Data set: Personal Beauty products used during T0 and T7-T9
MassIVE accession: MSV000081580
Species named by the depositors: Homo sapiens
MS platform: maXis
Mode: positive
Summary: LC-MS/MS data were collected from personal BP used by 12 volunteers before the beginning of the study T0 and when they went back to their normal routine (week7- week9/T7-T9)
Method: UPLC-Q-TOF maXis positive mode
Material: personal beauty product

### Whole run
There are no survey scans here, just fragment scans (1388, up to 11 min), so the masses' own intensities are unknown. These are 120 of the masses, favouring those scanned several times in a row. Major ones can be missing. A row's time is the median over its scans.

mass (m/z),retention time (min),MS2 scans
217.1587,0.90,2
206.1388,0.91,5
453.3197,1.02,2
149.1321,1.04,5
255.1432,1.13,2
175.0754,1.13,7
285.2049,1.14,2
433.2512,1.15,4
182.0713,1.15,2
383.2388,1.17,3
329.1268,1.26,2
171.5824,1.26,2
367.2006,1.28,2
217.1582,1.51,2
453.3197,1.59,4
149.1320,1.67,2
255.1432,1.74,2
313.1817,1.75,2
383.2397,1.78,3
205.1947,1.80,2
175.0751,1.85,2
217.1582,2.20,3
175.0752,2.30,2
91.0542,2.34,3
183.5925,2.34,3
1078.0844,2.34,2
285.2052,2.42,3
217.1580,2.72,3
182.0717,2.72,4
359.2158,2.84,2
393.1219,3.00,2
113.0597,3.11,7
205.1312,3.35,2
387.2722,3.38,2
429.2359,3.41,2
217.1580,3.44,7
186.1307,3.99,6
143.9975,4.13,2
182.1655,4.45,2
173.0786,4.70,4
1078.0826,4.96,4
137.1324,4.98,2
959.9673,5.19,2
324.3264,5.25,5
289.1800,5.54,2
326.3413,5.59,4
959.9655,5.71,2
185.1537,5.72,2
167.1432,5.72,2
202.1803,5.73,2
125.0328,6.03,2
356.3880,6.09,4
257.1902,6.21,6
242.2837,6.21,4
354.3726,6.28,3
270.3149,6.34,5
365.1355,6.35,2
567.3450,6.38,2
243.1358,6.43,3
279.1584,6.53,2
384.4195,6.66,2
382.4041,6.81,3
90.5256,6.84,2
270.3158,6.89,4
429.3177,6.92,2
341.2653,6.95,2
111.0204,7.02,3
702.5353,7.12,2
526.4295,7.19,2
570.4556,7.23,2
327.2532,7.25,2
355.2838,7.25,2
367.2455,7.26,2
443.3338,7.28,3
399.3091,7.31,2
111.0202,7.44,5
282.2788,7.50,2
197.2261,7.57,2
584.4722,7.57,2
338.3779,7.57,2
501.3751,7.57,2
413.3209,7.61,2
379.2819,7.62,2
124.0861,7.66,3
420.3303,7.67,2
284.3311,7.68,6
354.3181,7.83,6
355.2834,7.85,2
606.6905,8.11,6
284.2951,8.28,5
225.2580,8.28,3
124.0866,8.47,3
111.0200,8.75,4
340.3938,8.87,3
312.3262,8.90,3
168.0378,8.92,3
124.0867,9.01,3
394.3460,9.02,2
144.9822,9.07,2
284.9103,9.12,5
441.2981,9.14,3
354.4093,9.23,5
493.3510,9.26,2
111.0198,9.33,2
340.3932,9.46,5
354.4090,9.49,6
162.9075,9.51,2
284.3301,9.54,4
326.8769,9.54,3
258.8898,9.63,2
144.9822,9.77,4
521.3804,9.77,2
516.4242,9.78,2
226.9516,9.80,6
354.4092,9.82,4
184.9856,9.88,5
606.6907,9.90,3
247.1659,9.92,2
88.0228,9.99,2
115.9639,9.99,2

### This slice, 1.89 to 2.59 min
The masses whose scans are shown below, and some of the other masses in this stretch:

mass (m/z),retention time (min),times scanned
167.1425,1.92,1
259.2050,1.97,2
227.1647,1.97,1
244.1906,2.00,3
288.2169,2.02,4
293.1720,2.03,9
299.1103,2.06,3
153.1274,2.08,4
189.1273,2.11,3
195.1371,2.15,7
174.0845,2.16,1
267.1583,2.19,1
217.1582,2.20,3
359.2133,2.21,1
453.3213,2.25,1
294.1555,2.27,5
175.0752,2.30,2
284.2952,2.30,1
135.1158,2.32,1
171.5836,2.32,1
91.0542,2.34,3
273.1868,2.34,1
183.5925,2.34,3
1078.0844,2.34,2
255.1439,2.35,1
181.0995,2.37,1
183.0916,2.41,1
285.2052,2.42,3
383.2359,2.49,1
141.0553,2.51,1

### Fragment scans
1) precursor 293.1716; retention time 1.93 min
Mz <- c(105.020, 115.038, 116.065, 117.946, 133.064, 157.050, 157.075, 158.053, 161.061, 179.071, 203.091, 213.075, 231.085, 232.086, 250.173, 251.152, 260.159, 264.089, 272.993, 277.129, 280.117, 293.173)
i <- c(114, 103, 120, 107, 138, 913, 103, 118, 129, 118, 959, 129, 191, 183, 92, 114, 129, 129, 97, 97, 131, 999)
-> Tentative composition C15H26NaO4+. Another ion of the same compound would help confirm this. Some main peaks are unassigned, so the spectrum may be mixed.

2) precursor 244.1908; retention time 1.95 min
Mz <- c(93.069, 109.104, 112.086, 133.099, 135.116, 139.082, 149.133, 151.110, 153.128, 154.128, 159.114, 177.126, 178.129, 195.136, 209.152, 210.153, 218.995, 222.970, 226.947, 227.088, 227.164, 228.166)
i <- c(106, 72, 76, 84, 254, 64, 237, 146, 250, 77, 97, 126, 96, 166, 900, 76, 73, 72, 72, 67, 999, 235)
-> Peaks explained: 227.164 C13H23O3+, 209.152 C13H21O2+, 153.128 C10H17O+, 135.116 C10H15+. The ion is C13H26NO3+.

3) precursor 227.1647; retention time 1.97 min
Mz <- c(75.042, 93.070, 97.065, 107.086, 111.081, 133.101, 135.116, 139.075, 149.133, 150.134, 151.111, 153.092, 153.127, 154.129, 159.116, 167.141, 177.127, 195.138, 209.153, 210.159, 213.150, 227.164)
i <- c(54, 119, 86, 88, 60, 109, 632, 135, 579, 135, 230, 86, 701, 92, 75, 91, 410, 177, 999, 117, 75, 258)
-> Fragment formulas: 209.153 C13H21O2+, 153.127 C10H17O+, 149.133 C11H17+, 135.116 C10H15+. The ion is C13H23O3+.

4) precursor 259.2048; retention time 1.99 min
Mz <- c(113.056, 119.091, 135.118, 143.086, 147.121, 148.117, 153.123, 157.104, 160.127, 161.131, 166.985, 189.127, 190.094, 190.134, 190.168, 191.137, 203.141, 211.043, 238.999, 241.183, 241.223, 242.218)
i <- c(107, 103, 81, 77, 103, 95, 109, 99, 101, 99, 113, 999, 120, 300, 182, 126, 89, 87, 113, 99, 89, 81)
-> Peaks explained: 203.141 C14H19O+, 189.127 C13H17O+. Tentative composition C18H27O+.
Chance of each structure for C18H26O [M+H]+: Versalide, CCc1cc2c(cc1C(C)=O)C(C)(C)CCC2(C)C: 0.38 | traseolide, CC(=O)c1cc2c(cc1C)C(C)(C)C(C)C2C(C)C: 0.04 | not listed: 0.58

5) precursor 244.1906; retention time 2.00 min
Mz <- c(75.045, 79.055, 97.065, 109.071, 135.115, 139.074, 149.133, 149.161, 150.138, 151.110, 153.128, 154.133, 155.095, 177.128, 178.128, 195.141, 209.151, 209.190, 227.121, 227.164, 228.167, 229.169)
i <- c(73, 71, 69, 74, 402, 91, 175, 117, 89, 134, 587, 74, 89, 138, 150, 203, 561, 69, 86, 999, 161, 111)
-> Fragments: 227.164 C13H23O3+, 177.128 C12H17O+, 153.128 C10H17O+, 149.133 C11H17+, 79.055 C6H7+, 75.045 C3H7O2+. The ion is C13H26NO3+.

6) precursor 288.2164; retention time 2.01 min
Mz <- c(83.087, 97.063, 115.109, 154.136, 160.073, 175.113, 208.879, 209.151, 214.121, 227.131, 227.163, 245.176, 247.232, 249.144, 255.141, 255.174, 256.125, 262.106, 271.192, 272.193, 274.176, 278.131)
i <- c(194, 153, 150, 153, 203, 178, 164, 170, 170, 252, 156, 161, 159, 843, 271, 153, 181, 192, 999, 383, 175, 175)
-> Assigned product ions: 271.192 C15H27O4+, 245.176 C13H25O4+, 227.163 C13H23O3+, 175.113 C12H15O+, 97.063 C6H9O+. Tentative composition C15H30NO4+. Some main peaks are unassigned, so the spectrum may be mixed.

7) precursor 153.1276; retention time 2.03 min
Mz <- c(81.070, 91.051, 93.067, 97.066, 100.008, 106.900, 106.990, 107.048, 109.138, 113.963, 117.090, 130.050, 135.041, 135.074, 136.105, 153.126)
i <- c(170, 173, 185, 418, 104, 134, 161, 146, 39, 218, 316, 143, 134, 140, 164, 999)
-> Losses from the precursor: C4H8 to 97.066. Fragment formulas: 97.066 C6H9O+, 81.070 C6H9+. Tentative composition C10H17O+. May be an in-source fragment.

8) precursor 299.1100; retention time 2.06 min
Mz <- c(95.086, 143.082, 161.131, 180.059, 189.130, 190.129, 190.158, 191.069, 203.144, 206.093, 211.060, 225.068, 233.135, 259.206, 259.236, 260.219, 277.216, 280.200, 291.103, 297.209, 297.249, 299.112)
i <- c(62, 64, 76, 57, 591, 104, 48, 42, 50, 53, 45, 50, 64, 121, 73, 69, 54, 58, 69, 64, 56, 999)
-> The ion is C12H20NaO7+. Another ion of the same compound would help confirm this.

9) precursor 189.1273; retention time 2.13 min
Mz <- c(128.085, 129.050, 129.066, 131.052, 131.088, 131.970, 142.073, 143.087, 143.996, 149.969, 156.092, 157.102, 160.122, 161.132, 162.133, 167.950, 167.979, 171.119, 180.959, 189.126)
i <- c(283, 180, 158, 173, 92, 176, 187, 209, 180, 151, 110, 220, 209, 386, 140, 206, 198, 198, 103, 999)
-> Losses from the precursor: CO to 161.132. Fragments: 161.132 C12H17+, 157.102 C12H13+, 143.087 C11H11+. Tentative composition C13H17O+. Some main peaks are unassigned, so the spectrum may be mixed.

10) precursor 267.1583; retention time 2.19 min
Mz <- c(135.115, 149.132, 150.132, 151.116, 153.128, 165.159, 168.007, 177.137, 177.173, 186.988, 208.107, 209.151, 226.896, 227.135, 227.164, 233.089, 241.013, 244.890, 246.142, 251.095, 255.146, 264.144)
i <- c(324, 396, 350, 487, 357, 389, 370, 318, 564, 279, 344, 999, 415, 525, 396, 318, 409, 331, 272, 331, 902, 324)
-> Losses from the precursor: C5H8O4 to 135.115. By mass alone: 149.132 C11H17+. No formula scored well. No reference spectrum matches.

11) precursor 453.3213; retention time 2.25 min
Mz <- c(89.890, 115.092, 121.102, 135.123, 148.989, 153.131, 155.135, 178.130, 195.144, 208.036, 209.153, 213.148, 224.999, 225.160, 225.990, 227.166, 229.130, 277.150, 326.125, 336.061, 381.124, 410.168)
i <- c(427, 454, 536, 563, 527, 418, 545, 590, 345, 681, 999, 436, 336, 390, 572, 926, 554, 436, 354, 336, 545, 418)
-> Tentative composition C26H45O6+. Some main peaks are unassigned, so the spectrum may be mixed.

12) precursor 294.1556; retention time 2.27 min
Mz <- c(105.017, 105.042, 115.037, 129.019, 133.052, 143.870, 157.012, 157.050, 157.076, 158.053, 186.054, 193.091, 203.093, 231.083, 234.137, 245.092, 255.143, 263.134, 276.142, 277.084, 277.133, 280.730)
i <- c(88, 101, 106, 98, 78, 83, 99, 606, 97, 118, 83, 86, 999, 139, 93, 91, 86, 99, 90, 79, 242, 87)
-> Losses from the precursor: C3H9NO2 to 203.093. Assigned ions: 203.093 C9H15O5+, 157.050 C7H9O4+. Tentatively Triethyl citrate, CCOC(=O)CC(O)(CC(=O)OCC)C(=O)OCC (C12H20O7, [M+NH4]+).
Chance of each structure for C12H20O7 [M+NH4]+: Triethyl citrate, CCOC(=O)CC(O)(CC(=O)OCC)C(=O)OCC: 0.56 | not listed: 0.44

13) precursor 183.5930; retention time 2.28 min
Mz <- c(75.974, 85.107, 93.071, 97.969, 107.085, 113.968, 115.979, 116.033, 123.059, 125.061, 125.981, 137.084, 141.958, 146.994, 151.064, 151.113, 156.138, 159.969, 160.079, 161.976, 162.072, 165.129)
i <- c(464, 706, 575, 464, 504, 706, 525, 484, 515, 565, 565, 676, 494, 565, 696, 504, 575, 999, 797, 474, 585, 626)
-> No formula scored well. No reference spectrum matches.

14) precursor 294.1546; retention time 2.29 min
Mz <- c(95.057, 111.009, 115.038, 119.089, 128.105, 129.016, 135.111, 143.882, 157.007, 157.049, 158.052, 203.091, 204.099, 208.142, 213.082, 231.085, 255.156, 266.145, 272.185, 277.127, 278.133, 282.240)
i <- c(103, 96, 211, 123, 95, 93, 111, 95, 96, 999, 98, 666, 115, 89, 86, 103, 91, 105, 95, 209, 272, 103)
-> Losses from the precursor: NH3 to 277.127, C3H9NO2 to 203.091. Peaks explained: 277.127 C12H21O7+, 203.091 C9H15O5+, 157.049 C7H9O4+, 115.038 C5H7O3+. Tentatively Triethyl citrate, CCOC(=O)CC(O)(CC(=O)OCC)C(=O)OCC (C12H20O7, [M+NH4]+).
Chance of each structure for C12H20O7 [M+NH4]+: Triethyl citrate, CCOC(=O)CC(O)(CC(=O)OCC)C(=O)OCC: 0.56 | not listed: 0.44

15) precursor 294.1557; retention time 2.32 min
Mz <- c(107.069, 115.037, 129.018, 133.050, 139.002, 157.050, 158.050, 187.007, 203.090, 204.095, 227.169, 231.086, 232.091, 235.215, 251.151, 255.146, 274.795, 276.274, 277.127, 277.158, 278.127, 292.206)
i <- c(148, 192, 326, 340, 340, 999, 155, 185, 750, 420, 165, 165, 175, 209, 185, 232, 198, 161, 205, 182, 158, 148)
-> Losses from the precursor: NH3 to 277.127, HNCO to 251.151, C3H9NO2 to 203.090. Assigned product ions: 203.090 C9H15O5+, 157.050 C7H9O4+, 133.050 C5H9O4+, 129.018 C5H5O4+. Tentatively Triethyl citrate, CCOC(=O)CC(O)(CC(=O)OCC)C(=O)OCC (C12H20O7, [M+NH4]+).

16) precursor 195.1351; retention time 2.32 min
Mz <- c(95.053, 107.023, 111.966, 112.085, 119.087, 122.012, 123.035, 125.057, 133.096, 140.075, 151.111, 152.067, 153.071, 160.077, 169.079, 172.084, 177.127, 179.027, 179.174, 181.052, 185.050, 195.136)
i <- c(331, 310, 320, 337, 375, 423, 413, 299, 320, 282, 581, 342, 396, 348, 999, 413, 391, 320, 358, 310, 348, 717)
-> No formula scored well. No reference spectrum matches.

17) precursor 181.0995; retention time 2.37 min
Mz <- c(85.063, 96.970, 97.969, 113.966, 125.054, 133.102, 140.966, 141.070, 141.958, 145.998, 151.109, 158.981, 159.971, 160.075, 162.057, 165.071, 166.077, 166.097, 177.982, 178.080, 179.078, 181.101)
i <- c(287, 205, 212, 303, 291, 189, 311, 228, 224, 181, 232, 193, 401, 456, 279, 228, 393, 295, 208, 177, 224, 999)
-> Tentative composition C14H13+. This scan alone may not settle the call. Some main peaks are unassigned, so the spectrum may be mixed.

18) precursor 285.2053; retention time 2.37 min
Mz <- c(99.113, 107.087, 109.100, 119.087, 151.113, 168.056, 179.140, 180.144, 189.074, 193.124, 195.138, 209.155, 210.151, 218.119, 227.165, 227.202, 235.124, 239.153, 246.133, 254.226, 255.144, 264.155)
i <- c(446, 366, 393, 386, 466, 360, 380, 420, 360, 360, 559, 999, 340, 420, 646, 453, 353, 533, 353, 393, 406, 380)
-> Assigned ions: 227.165 C13H23O3+, 209.155 C13H21O2+. Tentative composition C16H29O4+. Some main peaks are unassigned, so the spectrum may be mixed.

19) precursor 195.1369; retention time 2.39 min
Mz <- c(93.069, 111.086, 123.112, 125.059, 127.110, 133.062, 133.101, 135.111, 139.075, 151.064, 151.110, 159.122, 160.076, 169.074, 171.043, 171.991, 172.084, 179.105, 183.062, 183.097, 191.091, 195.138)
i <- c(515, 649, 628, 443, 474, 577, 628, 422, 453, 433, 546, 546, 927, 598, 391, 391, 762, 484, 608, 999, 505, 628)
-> Losses from the precursor: C4H8 to 139.075. By mass alone: 133.101 C10H13+. No formula scored well. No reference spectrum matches.

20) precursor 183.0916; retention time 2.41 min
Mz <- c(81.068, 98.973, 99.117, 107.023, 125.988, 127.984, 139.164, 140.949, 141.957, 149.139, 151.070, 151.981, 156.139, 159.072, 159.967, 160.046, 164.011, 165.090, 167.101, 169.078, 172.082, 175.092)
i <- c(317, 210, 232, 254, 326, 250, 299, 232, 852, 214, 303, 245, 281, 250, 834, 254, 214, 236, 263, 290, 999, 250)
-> No formula scored well. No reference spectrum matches.

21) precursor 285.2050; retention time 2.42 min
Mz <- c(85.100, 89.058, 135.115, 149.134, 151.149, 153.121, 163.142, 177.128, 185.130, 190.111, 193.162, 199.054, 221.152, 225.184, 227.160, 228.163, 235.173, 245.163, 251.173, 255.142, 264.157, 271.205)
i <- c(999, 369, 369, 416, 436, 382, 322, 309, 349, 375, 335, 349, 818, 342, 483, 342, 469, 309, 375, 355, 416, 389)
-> Losses from the precursor: C2H4O2 to 225.184. By mass alone: 151.149 C11H19+, 149.134 C11H17+, 89.058 C4H9O2+, 85.100 C6H13+. Commonly read as 89.058 (polyethylene glycol unit), though other structures fit. No formula scored well. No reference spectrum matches.

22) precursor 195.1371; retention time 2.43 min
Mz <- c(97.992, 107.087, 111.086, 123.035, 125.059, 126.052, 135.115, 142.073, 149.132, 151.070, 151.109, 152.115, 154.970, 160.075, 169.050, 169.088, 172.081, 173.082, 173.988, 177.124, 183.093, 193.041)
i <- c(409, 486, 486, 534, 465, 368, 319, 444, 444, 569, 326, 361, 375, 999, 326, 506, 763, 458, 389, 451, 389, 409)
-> Losses from the precursor: CH2O2 to 149.132, C2H4O2 to 135.115. Tentative composition C12H19O2+. This scan alone may not settle the call. Some main peaks are unassigned, so the spectrum may be mixed.

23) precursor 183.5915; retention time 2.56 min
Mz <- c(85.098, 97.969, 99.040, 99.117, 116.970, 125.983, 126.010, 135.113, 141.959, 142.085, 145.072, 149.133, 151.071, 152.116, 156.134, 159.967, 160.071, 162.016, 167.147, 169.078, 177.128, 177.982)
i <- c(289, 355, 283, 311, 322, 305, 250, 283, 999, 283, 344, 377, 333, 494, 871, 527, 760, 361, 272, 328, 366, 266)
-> No formula scored well. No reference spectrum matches.

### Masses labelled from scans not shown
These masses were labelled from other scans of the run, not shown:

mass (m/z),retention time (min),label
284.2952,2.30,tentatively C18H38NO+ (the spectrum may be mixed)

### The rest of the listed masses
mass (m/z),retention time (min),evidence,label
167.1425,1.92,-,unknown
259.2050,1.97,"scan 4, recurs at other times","tentatively C18H27O+ (perhaps background, or a peak's tail)"
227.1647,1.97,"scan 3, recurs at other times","C13H23O3+ (perhaps background, or a peak's tail)"
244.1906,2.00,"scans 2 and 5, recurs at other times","C13H26NO3+ (perhaps background, or a peak's tail)"
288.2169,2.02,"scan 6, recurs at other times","tentatively C15H30NO4+ (the spectrum may be mixed) (perhaps background, or a peak's tail)"
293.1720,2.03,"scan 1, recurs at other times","tentatively C15H26NaO4+ (the spectrum may be mixed) (perhaps background, or a peak's tail)"
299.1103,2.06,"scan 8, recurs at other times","probably C12H20NaO7+ (perhaps background, or a peak's tail)"
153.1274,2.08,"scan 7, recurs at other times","tentatively C10H17O+ (perhaps background, or a peak's tail)"
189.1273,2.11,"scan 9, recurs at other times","tentatively C13H17O+ (the spectrum may be mixed) (perhaps background, or a peak's tail)"
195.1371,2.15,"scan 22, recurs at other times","tentatively C12H19O2+ (the spectrum may be mixed) (perhaps background, or a peak's tail)"
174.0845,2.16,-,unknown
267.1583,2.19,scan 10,unknown
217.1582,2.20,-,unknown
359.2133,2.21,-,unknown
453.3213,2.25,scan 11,tentatively C26H45O6+ (the spectrum may be mixed)
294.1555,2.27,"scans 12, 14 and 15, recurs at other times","tentatively Triethyl citrate, C12H20O7 [M+NH4]+, usually a lab contaminant (perhaps background, or a peak's tail)"
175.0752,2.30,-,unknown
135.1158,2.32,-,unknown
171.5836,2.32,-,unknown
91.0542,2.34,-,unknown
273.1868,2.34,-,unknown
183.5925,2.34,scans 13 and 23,unknown
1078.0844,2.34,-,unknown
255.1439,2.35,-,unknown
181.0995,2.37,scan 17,tentatively C14H13+ (the spectrum may be mixed)
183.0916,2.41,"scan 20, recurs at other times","unknown (perhaps background, or a peak's tail)"
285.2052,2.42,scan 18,tentatively C16H29O4+ (the spectrum may be mixed)
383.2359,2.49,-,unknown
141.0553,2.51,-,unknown